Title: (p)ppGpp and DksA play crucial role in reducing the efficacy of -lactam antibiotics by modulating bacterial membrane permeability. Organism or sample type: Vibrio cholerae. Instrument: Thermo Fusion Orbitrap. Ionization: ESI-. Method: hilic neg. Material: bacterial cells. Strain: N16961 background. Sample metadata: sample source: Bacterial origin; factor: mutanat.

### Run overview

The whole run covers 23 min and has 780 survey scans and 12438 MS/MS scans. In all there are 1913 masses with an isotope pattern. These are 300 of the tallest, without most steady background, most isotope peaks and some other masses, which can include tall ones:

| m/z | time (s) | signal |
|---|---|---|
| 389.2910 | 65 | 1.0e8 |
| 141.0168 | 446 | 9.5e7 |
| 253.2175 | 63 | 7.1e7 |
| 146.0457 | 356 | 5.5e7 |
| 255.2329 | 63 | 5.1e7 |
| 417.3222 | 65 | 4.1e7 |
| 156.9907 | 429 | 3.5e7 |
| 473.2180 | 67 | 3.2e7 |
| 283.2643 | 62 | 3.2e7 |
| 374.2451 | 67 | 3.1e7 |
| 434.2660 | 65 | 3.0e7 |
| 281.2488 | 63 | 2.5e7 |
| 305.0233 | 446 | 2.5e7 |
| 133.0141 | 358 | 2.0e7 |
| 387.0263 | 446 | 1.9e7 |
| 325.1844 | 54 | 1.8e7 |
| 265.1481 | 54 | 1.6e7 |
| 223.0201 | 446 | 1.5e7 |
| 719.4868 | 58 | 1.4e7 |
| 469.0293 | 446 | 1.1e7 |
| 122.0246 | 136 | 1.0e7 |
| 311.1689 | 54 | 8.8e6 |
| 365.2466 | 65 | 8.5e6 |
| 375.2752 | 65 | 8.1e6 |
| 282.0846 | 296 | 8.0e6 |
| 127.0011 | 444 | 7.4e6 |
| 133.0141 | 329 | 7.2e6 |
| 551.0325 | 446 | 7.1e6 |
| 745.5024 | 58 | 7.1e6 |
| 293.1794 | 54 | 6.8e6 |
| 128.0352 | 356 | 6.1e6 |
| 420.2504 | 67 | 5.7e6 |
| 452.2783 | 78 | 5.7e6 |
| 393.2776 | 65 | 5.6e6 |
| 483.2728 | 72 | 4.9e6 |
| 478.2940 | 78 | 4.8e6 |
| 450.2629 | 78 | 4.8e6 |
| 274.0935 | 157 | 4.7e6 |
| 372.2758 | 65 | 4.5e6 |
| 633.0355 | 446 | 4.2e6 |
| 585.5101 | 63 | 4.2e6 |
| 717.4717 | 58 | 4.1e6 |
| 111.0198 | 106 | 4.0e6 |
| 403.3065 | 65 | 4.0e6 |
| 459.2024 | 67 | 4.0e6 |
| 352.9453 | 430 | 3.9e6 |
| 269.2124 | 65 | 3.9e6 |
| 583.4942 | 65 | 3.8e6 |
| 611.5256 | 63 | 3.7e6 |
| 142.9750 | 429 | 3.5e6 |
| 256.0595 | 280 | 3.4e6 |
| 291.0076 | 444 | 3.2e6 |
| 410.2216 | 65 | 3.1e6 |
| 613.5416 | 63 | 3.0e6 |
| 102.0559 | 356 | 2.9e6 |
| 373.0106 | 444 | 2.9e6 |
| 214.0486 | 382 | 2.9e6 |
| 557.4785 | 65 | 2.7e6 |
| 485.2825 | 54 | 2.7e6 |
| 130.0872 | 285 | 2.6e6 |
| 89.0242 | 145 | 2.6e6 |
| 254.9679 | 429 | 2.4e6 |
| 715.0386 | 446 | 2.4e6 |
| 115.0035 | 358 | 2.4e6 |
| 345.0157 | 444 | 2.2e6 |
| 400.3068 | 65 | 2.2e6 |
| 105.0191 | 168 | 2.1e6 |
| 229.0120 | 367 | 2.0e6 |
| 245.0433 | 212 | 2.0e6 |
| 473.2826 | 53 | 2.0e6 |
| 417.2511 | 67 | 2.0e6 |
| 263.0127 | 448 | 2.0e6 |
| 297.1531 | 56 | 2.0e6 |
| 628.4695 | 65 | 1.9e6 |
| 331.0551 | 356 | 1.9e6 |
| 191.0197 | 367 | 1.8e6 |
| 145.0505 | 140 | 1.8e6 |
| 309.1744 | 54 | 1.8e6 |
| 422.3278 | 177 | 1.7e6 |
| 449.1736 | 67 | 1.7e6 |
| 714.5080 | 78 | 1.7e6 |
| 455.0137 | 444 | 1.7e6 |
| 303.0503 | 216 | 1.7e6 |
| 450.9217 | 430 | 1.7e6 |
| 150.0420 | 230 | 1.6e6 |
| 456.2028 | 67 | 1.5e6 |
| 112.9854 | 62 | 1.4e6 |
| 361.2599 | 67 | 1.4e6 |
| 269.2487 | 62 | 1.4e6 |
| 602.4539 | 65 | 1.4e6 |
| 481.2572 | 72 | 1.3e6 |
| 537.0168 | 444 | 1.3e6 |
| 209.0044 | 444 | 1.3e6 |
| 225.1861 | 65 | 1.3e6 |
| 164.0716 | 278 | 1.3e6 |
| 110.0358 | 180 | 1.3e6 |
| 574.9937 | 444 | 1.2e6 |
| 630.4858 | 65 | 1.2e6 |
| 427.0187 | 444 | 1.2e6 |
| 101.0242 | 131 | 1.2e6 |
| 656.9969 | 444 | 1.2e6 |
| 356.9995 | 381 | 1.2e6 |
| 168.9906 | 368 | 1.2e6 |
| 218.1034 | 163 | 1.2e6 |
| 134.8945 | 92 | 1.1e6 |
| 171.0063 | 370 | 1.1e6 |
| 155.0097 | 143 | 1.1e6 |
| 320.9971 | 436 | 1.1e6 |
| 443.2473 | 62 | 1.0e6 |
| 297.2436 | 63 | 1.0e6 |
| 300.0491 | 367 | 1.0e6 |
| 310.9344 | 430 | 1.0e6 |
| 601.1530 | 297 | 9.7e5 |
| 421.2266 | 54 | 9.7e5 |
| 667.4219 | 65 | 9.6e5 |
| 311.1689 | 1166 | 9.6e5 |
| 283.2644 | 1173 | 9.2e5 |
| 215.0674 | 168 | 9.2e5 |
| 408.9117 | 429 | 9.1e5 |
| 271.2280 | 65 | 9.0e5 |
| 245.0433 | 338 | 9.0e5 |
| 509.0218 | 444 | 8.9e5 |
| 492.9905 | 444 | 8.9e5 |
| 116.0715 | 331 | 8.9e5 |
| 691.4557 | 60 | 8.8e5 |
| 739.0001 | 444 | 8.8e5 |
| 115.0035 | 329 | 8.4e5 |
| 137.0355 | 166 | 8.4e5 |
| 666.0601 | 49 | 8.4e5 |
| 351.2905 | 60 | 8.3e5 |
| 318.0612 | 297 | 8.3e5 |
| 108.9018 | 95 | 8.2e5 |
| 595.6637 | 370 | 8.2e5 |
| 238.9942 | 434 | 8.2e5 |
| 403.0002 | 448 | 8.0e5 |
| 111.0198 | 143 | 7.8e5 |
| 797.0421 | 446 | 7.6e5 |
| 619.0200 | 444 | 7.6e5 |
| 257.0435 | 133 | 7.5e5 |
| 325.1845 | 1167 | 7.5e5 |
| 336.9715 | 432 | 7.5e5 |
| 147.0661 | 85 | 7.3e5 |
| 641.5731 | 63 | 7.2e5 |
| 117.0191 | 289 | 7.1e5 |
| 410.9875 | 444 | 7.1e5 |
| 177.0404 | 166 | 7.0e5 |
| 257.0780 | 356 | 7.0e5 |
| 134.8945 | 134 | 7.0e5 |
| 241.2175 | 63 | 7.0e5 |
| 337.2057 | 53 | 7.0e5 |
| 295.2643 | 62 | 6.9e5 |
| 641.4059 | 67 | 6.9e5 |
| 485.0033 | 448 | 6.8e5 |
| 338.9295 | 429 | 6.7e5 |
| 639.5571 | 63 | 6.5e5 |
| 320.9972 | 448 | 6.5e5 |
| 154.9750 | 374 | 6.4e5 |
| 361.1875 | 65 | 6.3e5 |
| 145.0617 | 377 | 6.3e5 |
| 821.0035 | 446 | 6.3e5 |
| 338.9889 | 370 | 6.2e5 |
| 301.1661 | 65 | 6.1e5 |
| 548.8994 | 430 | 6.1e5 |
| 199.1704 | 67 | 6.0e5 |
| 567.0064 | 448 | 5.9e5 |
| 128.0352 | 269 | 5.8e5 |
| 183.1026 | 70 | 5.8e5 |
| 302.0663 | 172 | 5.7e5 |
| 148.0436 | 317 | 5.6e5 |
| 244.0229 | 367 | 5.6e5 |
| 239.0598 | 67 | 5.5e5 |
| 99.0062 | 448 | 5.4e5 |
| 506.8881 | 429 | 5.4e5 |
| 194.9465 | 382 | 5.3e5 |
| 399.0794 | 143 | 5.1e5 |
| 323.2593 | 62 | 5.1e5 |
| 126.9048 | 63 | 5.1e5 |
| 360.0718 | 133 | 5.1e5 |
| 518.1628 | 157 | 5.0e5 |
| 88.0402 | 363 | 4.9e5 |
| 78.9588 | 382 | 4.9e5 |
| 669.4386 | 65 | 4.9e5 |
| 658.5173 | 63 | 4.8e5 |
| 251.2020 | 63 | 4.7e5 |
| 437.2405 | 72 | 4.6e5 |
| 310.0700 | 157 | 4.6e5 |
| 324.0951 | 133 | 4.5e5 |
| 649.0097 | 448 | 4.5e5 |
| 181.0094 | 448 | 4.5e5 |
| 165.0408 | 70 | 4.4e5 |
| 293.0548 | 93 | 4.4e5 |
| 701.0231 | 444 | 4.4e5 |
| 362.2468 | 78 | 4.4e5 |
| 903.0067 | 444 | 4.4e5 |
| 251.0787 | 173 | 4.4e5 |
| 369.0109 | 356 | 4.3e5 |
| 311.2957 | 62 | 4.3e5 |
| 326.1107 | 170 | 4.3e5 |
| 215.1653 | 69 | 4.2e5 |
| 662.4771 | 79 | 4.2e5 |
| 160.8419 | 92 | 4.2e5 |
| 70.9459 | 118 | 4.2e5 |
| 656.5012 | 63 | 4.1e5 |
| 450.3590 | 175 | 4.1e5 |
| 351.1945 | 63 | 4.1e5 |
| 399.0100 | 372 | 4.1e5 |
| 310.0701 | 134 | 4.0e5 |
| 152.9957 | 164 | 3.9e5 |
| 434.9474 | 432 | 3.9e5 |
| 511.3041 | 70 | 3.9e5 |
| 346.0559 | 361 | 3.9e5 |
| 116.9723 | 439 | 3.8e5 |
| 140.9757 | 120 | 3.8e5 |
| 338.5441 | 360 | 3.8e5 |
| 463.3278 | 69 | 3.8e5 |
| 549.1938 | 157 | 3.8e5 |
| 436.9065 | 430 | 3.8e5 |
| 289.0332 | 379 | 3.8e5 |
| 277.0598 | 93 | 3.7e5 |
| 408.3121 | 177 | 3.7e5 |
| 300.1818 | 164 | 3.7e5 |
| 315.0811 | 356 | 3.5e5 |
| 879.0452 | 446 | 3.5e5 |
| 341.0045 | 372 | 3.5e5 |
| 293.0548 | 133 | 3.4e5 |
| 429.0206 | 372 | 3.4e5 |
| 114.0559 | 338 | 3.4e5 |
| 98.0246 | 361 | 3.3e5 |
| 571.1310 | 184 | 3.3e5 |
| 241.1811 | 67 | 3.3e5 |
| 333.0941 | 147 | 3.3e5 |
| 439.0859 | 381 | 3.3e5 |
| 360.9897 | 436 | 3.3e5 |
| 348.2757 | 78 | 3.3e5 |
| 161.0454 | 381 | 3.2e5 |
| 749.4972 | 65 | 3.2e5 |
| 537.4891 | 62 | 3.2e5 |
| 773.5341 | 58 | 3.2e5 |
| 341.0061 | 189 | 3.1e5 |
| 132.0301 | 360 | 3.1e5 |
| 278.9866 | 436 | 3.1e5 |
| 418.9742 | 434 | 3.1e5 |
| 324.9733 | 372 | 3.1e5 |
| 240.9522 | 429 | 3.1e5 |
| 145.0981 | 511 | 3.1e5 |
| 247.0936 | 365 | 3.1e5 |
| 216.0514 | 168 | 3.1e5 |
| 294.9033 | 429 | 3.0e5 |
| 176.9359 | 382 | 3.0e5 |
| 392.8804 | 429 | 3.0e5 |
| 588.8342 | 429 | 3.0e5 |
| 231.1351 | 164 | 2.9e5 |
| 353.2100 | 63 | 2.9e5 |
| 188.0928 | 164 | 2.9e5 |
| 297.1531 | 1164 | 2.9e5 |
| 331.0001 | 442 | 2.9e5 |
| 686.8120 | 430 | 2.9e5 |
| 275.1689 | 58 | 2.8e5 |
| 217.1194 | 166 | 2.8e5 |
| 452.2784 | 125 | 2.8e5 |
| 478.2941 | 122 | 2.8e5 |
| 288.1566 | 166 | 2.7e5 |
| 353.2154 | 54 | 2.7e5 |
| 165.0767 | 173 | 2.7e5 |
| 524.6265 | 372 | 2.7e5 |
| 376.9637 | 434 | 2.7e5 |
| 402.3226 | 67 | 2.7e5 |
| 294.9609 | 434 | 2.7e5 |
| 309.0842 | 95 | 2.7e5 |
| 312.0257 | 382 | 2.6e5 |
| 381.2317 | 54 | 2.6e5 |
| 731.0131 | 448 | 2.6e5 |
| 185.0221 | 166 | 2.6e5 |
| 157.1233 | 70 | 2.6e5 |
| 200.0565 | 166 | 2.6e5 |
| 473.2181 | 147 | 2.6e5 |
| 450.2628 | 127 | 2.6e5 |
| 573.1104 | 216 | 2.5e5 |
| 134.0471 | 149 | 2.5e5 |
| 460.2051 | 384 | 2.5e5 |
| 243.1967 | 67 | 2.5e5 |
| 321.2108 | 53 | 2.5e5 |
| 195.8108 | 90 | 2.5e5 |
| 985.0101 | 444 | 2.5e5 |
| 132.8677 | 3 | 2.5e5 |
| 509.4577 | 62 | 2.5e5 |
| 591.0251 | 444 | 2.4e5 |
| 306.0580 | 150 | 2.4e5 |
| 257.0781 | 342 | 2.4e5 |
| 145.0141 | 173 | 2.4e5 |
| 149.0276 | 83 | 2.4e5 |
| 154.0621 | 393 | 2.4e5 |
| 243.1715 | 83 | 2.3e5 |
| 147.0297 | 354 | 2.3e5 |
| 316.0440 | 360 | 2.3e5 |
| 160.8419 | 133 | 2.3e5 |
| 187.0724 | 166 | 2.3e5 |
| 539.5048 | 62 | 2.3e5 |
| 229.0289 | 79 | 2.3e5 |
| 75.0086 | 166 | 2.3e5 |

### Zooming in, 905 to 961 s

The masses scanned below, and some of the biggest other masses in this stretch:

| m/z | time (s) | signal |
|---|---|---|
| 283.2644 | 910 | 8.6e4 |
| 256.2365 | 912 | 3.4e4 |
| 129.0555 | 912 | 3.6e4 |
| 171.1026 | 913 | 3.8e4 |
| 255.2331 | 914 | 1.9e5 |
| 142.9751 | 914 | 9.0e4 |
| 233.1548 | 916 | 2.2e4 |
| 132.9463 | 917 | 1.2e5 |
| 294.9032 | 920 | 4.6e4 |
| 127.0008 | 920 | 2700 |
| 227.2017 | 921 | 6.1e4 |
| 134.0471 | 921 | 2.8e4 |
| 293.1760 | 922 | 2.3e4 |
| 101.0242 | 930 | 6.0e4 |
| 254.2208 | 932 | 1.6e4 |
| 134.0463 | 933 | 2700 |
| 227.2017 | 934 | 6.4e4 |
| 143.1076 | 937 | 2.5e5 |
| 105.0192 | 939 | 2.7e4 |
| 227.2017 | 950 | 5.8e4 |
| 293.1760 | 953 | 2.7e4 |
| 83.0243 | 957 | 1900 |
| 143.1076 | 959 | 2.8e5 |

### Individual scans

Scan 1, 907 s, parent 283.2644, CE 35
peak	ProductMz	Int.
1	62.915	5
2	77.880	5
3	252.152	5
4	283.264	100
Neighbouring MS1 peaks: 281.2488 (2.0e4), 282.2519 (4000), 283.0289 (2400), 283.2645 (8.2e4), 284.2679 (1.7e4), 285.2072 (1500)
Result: Best ion formula, uncertain: C18H35O2-.

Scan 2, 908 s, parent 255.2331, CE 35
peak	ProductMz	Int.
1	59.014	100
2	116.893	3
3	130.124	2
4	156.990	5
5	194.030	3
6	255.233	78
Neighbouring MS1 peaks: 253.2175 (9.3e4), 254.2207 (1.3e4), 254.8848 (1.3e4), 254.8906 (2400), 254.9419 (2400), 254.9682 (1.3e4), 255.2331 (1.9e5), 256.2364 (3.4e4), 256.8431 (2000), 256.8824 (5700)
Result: Likely formula C16H32O2 ([M-H]-, ion C16H31O2-). Estimated probability 0.75.
Assigned peaks:
- 59.014: C2H3O2-
- 255.233: precursor
Structure candidates for C16H32O2 [M-H]-, most likely first:
- Tetradecyl acetate, CCCCCCCCCCCCCCOC(C)=O 25%
- tetradecan-2-yl acetate, CCCCCCCCCCCCC(C)OC(C)=O 4%
- tetradecan-6-yl acetate, CCCCCCCCC(CCCCC)OC(C)=O 3%
- something else 68%

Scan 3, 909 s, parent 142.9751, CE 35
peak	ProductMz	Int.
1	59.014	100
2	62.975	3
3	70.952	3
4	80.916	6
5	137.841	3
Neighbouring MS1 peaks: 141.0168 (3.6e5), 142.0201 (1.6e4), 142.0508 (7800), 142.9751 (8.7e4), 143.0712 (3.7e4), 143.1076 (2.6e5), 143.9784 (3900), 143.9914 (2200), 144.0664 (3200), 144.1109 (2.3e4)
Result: Best ion formula, uncertain: C2H4ClO5-. This ion alone may not settle the call. Estimated probability 0.85. The spectrum may be mixed.

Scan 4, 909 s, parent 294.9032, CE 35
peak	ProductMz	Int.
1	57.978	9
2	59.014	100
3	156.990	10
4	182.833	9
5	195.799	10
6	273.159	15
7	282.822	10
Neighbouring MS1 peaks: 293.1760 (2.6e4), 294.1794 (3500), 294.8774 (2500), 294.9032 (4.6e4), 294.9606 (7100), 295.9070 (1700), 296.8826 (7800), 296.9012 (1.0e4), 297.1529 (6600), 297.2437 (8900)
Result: Probably not a sample metabolite as such: salt cluster ion, C4H6O8ClK2-. A better scan would help confirm this. Estimated probability 0.95.

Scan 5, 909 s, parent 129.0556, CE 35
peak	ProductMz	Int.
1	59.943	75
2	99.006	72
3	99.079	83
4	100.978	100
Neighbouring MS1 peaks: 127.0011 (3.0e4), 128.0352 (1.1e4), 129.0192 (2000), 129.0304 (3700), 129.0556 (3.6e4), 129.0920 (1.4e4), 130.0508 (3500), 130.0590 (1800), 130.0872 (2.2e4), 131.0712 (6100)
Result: Best ion formula, uncertain: C6H9O3-. A better scan would help confirm this. Some main peaks are unassigned, so the spectrum may be mixed.

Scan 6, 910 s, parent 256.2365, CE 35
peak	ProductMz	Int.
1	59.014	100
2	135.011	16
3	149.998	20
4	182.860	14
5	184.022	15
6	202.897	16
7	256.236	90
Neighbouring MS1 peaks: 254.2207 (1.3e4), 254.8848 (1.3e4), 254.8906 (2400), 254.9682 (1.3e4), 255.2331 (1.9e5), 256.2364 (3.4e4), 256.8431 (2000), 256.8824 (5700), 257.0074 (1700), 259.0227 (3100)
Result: The ion is C16H31O2-. The selected precursor is its M+1 isotope peak. Estimated probability 0.98.

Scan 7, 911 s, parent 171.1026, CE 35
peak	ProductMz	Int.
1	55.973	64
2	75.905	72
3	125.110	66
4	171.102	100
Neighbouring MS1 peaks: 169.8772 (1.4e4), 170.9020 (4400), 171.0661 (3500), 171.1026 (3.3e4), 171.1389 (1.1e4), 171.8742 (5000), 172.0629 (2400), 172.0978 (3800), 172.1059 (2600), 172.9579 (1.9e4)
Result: Best ion formula, uncertain: C9H15O3-. Some main peaks are unassigned, so the spectrum may be mixed.

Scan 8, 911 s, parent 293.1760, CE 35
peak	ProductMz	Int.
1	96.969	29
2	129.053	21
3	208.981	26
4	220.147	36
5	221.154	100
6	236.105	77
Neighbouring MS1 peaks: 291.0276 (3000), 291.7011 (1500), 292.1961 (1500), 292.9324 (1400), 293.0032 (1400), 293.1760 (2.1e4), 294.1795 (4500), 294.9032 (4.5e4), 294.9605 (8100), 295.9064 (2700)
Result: The ion is C17H25O4-. Estimated probability 1.00.
Assigned peaks:
- 220.147: C14H20O2-•
- 221.154: C14H21O2- loss of C3H4O2
- 236.105: C13H16O4-•

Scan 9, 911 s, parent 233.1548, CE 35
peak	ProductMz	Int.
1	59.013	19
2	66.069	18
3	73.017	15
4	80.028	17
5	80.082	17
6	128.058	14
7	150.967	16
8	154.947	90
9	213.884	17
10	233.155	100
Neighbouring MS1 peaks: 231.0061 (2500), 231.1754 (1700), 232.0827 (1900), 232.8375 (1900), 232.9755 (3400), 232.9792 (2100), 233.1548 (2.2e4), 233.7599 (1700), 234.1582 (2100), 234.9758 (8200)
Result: Best ion formula, uncertain: C15H21O2-. A better scan would help confirm this. Some main peaks are unassigned, so the spectrum may be mixed.

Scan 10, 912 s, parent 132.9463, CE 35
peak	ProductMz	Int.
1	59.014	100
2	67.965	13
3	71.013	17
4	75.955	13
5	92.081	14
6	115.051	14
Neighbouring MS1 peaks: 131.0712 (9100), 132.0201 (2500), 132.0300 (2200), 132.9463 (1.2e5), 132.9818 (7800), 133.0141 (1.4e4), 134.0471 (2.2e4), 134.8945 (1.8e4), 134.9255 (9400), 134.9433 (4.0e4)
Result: Not annotated.

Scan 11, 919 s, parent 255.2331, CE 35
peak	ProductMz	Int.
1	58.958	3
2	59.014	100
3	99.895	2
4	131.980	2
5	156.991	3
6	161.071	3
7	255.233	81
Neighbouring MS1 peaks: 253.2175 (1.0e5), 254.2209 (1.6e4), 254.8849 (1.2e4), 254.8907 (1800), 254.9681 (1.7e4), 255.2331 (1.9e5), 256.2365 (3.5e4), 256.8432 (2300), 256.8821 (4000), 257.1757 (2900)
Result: Likely formula C16H32O2 ([M-H]-, ion C16H31O2-). Estimated probability 0.90.
Assigned peaks:
- 59.014: C2H3O2-
- 255.233: precursor
Structure candidates for C16H32O2 [M-H]-, most likely first:
- Tetradecyl acetate, CCCCCCCCCCCCCCOC(C)=O 15%
- tetradecan-2-yl acetate, CCCCCCCCCCCCC(C)OC(C)=O 4%
- tetradecan-6-yl acetate, CCCCCCCCC(CCCCC)OC(C)=O 4%
- tetradecan-7-yl acetate, CCCCCCCC(CCCCCC)OC(C)=O 4%
- something else 73%

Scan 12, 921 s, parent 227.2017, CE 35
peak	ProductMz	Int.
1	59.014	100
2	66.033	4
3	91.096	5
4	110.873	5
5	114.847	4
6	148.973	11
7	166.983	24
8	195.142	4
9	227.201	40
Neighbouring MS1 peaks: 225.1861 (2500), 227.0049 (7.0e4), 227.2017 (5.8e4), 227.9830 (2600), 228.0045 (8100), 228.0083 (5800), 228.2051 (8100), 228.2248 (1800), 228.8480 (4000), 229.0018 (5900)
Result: Likely formula C14H28O2 ([M-H]-, ion C14H27O2-). Estimated probability 0.93. Likely class: Fatty Acyls.
Assigned peaks:
- 59.014: C2H3O2-
- 227.201: precursor
Structure candidates for C14H28O2 [M-H]-, most likely first:
- Dodecyl acetate, CCCCCCCCCCCCOC(C)=O 11%
- Myristic acid, CCCCCCCCCCCCCC(=O)O 10%
- something else 79%

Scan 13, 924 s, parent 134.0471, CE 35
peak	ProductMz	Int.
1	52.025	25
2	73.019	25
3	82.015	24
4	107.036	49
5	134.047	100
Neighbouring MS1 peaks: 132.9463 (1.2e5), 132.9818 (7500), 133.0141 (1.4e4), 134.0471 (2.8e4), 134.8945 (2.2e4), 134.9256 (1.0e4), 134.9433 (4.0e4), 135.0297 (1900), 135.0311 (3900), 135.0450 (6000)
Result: The ion is C5H4N5-. Estimated probability 1.00.
Assigned peaks:
- 107.036: C4H3N4- loss of HCN
- 134.047: precursor

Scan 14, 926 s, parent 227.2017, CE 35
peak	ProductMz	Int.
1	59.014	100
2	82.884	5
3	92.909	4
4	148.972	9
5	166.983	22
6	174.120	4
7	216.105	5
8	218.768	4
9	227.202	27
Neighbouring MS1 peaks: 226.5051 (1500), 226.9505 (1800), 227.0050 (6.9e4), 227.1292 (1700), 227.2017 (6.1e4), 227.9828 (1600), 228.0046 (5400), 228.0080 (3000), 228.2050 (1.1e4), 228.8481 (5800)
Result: Likely formula C14H28O2 ([M-H]-, ion C14H27O2-). Estimated probability 0.93. Likely class: Fatty Acyls.
Assigned peaks:
- 59.014: C2H3O2-
- 227.202: precursor
Structure candidates for C14H28O2 [M-H]-, most likely first:
- Dodecyl acetate, CCCCCCCCCCCCOC(C)=O 11%
- Myristic acid, CCCCCCCCCCCCCC(=O)O 10%
- something else 79%

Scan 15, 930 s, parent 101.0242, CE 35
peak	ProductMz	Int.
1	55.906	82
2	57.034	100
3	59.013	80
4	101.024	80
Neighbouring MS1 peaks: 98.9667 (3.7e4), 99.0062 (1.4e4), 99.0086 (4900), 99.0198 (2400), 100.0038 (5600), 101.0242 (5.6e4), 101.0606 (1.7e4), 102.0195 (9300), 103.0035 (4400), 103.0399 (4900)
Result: The ion is C4H5O3-. Estimated probability 0.97.
Assigned peaks:
- 57.034: C3H5O- loss of CO2
- 59.013: C2H3O2- loss of C2H2O
- 101.024: precursor

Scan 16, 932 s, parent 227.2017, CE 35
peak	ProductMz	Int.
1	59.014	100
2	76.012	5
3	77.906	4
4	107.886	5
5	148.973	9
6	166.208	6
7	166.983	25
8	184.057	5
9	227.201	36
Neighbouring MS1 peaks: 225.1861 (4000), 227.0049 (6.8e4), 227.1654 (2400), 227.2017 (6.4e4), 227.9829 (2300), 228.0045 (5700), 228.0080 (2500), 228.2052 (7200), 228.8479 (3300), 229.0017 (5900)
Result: Likely formula C14H28O2 ([M-H]-, ion C14H27O2-). Estimated probability 0.93. Likely class: Fatty Acyls.
Assigned peaks:
- 59.014: C2H3O2-
- 227.201: precursor
Structure candidates for C14H28O2 [M-H]-, most likely first:
- Dodecyl acetate, CCCCCCCCCCCCOC(C)=O 11%
- Myristic acid, CCCCCCCCCCCCCC(=O)O 10%
- something else 79%

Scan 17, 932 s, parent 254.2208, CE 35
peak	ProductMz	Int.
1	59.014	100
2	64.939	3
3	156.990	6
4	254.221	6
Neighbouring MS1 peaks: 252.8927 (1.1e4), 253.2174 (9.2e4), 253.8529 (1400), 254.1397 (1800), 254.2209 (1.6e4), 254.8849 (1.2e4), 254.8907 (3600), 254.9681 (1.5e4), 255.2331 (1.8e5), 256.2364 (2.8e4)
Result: Best ion formula, uncertain: C16H29O2-. The selected precursor is its M+1 isotope peak. Estimated probability 0.84. The spectrum may be mixed.

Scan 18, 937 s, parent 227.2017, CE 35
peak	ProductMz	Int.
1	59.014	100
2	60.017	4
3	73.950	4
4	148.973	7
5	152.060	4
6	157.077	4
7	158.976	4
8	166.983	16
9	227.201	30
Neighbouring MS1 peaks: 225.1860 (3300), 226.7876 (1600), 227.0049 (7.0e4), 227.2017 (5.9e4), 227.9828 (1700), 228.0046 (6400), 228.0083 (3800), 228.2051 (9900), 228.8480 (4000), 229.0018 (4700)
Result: Likely formula C14H28O2 ([M-H]-, ion C14H27O2-). Estimated probability 0.93. Likely class: Fatty Acyls.
Assigned peaks:
- 59.014: C2H3O2-
- 227.201: precursor
Structure candidates for C14H28O2 [M-H]-, most likely first:
- Dodecyl acetate, CCCCCCCCCCCCOC(C)=O 11%
- Myristic acid, CCCCCCCCCCCCCC(=O)O 10%
- something else 79%

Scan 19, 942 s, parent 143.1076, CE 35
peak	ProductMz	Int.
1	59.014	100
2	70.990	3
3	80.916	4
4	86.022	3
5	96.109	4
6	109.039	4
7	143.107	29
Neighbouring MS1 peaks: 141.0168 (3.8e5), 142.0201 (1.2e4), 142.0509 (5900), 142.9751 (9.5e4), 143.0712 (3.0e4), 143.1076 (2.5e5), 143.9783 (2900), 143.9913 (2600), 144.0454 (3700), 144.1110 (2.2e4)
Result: Likely formula C8H16O2 ([M-H]-, ion C8H15O2-). Estimated probability 0.97.
Assigned peaks:
- 59.014: C2H3O2- loss of C6H12
- 143.107: precursor
Structure candidates for C8H16O2 [M-H]-, most likely first:
- Hexyl acetate, CCCCCCOC(C)=O 25%
- something else 75%

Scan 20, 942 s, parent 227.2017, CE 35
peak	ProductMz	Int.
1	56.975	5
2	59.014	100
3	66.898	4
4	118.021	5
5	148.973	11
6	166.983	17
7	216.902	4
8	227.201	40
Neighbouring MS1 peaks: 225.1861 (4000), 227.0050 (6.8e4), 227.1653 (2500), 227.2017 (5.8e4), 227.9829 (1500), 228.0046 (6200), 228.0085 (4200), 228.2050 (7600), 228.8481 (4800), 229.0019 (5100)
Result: Likely formula C14H28O2 ([M-H]-, ion C14H27O2-). Estimated probability 0.94. Likely class: Fatty Acyls.
Assigned peaks:
- 59.014: C2H3O2-
- 227.201: precursor
Structure candidates for C14H28O2 [M-H]-, most likely first:
- Dodecyl acetate, CCCCCCCCCCCCOC(C)=O 11%
- Myristic acid, CCCCCCCCCCCCCC(=O)O 10%
- something else 79%

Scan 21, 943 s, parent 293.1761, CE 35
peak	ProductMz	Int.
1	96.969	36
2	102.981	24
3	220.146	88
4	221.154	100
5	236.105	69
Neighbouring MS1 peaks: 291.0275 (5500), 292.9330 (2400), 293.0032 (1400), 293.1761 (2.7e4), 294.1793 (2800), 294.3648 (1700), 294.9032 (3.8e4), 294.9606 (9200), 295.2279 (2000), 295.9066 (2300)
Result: The ion is C17H25O4-. Estimated probability 1.00.
Assigned peaks:
- 220.146: C14H20O2-•
- 221.154: C14H21O2- loss of C3H4O2
- 236.105: C13H16O4-•

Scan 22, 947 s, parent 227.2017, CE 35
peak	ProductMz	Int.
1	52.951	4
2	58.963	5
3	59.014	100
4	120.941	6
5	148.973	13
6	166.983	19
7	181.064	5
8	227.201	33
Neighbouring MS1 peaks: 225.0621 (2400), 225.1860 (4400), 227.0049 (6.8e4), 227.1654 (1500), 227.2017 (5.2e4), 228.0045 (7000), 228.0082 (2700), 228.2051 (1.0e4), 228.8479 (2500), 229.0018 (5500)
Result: Likely formula C14H28O2 ([M-H]-, ion C14H27O2-). Estimated probability 0.93. Likely class: Fatty Acyls.
Assigned peaks:
- 59.014: C2H3O2-
- 227.201: precursor
Structure candidates for C14H28O2 [M-H]-, most likely first:
- Dodecyl acetate, CCCCCCCCCCCCOC(C)=O 11%
- Myristic acid, CCCCCCCCCCCCCC(=O)O 10%
- something else 79%

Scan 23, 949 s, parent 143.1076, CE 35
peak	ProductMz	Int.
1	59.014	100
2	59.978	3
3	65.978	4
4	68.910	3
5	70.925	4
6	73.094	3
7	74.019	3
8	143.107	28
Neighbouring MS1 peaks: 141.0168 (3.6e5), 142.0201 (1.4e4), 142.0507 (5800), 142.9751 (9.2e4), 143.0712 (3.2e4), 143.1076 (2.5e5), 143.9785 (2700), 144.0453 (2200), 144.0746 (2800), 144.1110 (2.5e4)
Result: Likely formula C8H16O2 ([M-H]-, ion C8H15O2-). Estimated probability 0.97.
Assigned peaks:
- 59.014: C2H3O2- loss of C6H12
- 143.107: precursor
Structure candidates for C8H16O2 [M-H]-, most likely first:
- Hexyl acetate, CCCCCCOC(C)=O 25%
- something else 75%

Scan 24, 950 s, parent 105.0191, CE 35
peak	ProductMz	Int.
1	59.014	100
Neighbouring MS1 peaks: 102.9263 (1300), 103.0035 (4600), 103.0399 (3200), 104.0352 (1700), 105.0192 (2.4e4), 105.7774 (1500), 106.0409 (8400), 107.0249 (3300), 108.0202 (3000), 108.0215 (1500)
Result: The ion is C3H5O4-. Estimated probability 1.00.
Assigned peaks:
- 59.014: C2H3O2- loss of CH2O2

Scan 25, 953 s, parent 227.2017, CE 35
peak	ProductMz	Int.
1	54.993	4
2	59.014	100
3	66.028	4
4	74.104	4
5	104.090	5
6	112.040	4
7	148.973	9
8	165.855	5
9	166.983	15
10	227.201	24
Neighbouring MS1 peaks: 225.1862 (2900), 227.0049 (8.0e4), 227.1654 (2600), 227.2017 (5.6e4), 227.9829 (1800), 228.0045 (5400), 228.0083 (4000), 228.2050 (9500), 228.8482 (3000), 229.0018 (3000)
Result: Likely formula C14H28O2 ([M-H]-, ion C14H27O2-). Estimated probability 0.93. Likely class: Fatty Acyls.
Assigned peaks:
- 59.014: C2H3O2-
- 227.201: precursor
Structure candidates for C14H28O2 [M-H]-, most likely first:
- Dodecyl acetate, CCCCCCCCCCCCOC(C)=O 11%
- Myristic acid, CCCCCCCCCCCCCC(=O)O 10%
- something else 79%

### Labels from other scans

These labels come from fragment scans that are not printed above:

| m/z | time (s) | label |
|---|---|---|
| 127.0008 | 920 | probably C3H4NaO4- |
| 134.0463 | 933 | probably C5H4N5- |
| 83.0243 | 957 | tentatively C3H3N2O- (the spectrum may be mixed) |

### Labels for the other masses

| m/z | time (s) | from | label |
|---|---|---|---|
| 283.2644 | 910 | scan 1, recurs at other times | tentatively C18H35O2- (perhaps background, or a peak's tail) |
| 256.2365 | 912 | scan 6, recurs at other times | perhaps an isotope peak of C16H31O2- (perhaps background, or a peak's tail) |
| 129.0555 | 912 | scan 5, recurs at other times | tentatively C6H9O3- (the spectrum may be mixed) (perhaps background, or a peak's tail) |
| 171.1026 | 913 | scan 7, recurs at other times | tentatively C9H15O3- (the spectrum may be mixed) (perhaps background, or a peak's tail) |
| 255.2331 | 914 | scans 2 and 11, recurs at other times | probably C16H32O2 [M-H]- (perhaps background, or a peak's tail) |
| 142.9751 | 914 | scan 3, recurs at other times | tentatively C2H4ClO5- (the spectrum may be mixed) (perhaps background, or a peak's tail) |
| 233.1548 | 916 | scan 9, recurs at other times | tentatively C15H21O2- (the spectrum may be mixed) (perhaps background, or a peak's tail) |
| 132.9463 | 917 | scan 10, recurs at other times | not assigned (perhaps background, or a peak's tail) |
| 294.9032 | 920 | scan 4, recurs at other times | probably a salt cluster ion (perhaps background, or a peak's tail) |
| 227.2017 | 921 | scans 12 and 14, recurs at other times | probably C14H28O2 [M-H]- (perhaps background, or a peak's tail) |
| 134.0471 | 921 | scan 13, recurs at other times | C5H4N5- (perhaps background, or a peak's tail) |
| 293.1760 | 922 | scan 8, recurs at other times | C17H25O4- (perhaps background, or a peak's tail) |
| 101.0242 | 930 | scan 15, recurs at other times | C4H5O3- (perhaps background, or a peak's tail) |
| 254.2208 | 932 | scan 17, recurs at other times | perhaps an isotope peak of C16H29O2- (perhaps background, or a peak's tail) |
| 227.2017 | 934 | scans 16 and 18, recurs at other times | probably C14H28O2 [M-H]- (perhaps background, or a peak's tail) |
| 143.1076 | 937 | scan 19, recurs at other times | probably C8H16O2 [M-H]- (perhaps background, or a peak's tail) |
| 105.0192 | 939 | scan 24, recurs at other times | C3H5O4- (perhaps background, or a peak's tail) |
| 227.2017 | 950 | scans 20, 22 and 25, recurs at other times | probably C14H28O2 [M-H]- (perhaps background, or a peak's tail) |
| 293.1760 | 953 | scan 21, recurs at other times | C17H25O4- (perhaps background, or a peak's tail) |
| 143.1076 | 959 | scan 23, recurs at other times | probably C8H16O2 [M-H]- (perhaps background, or a peak's tail) |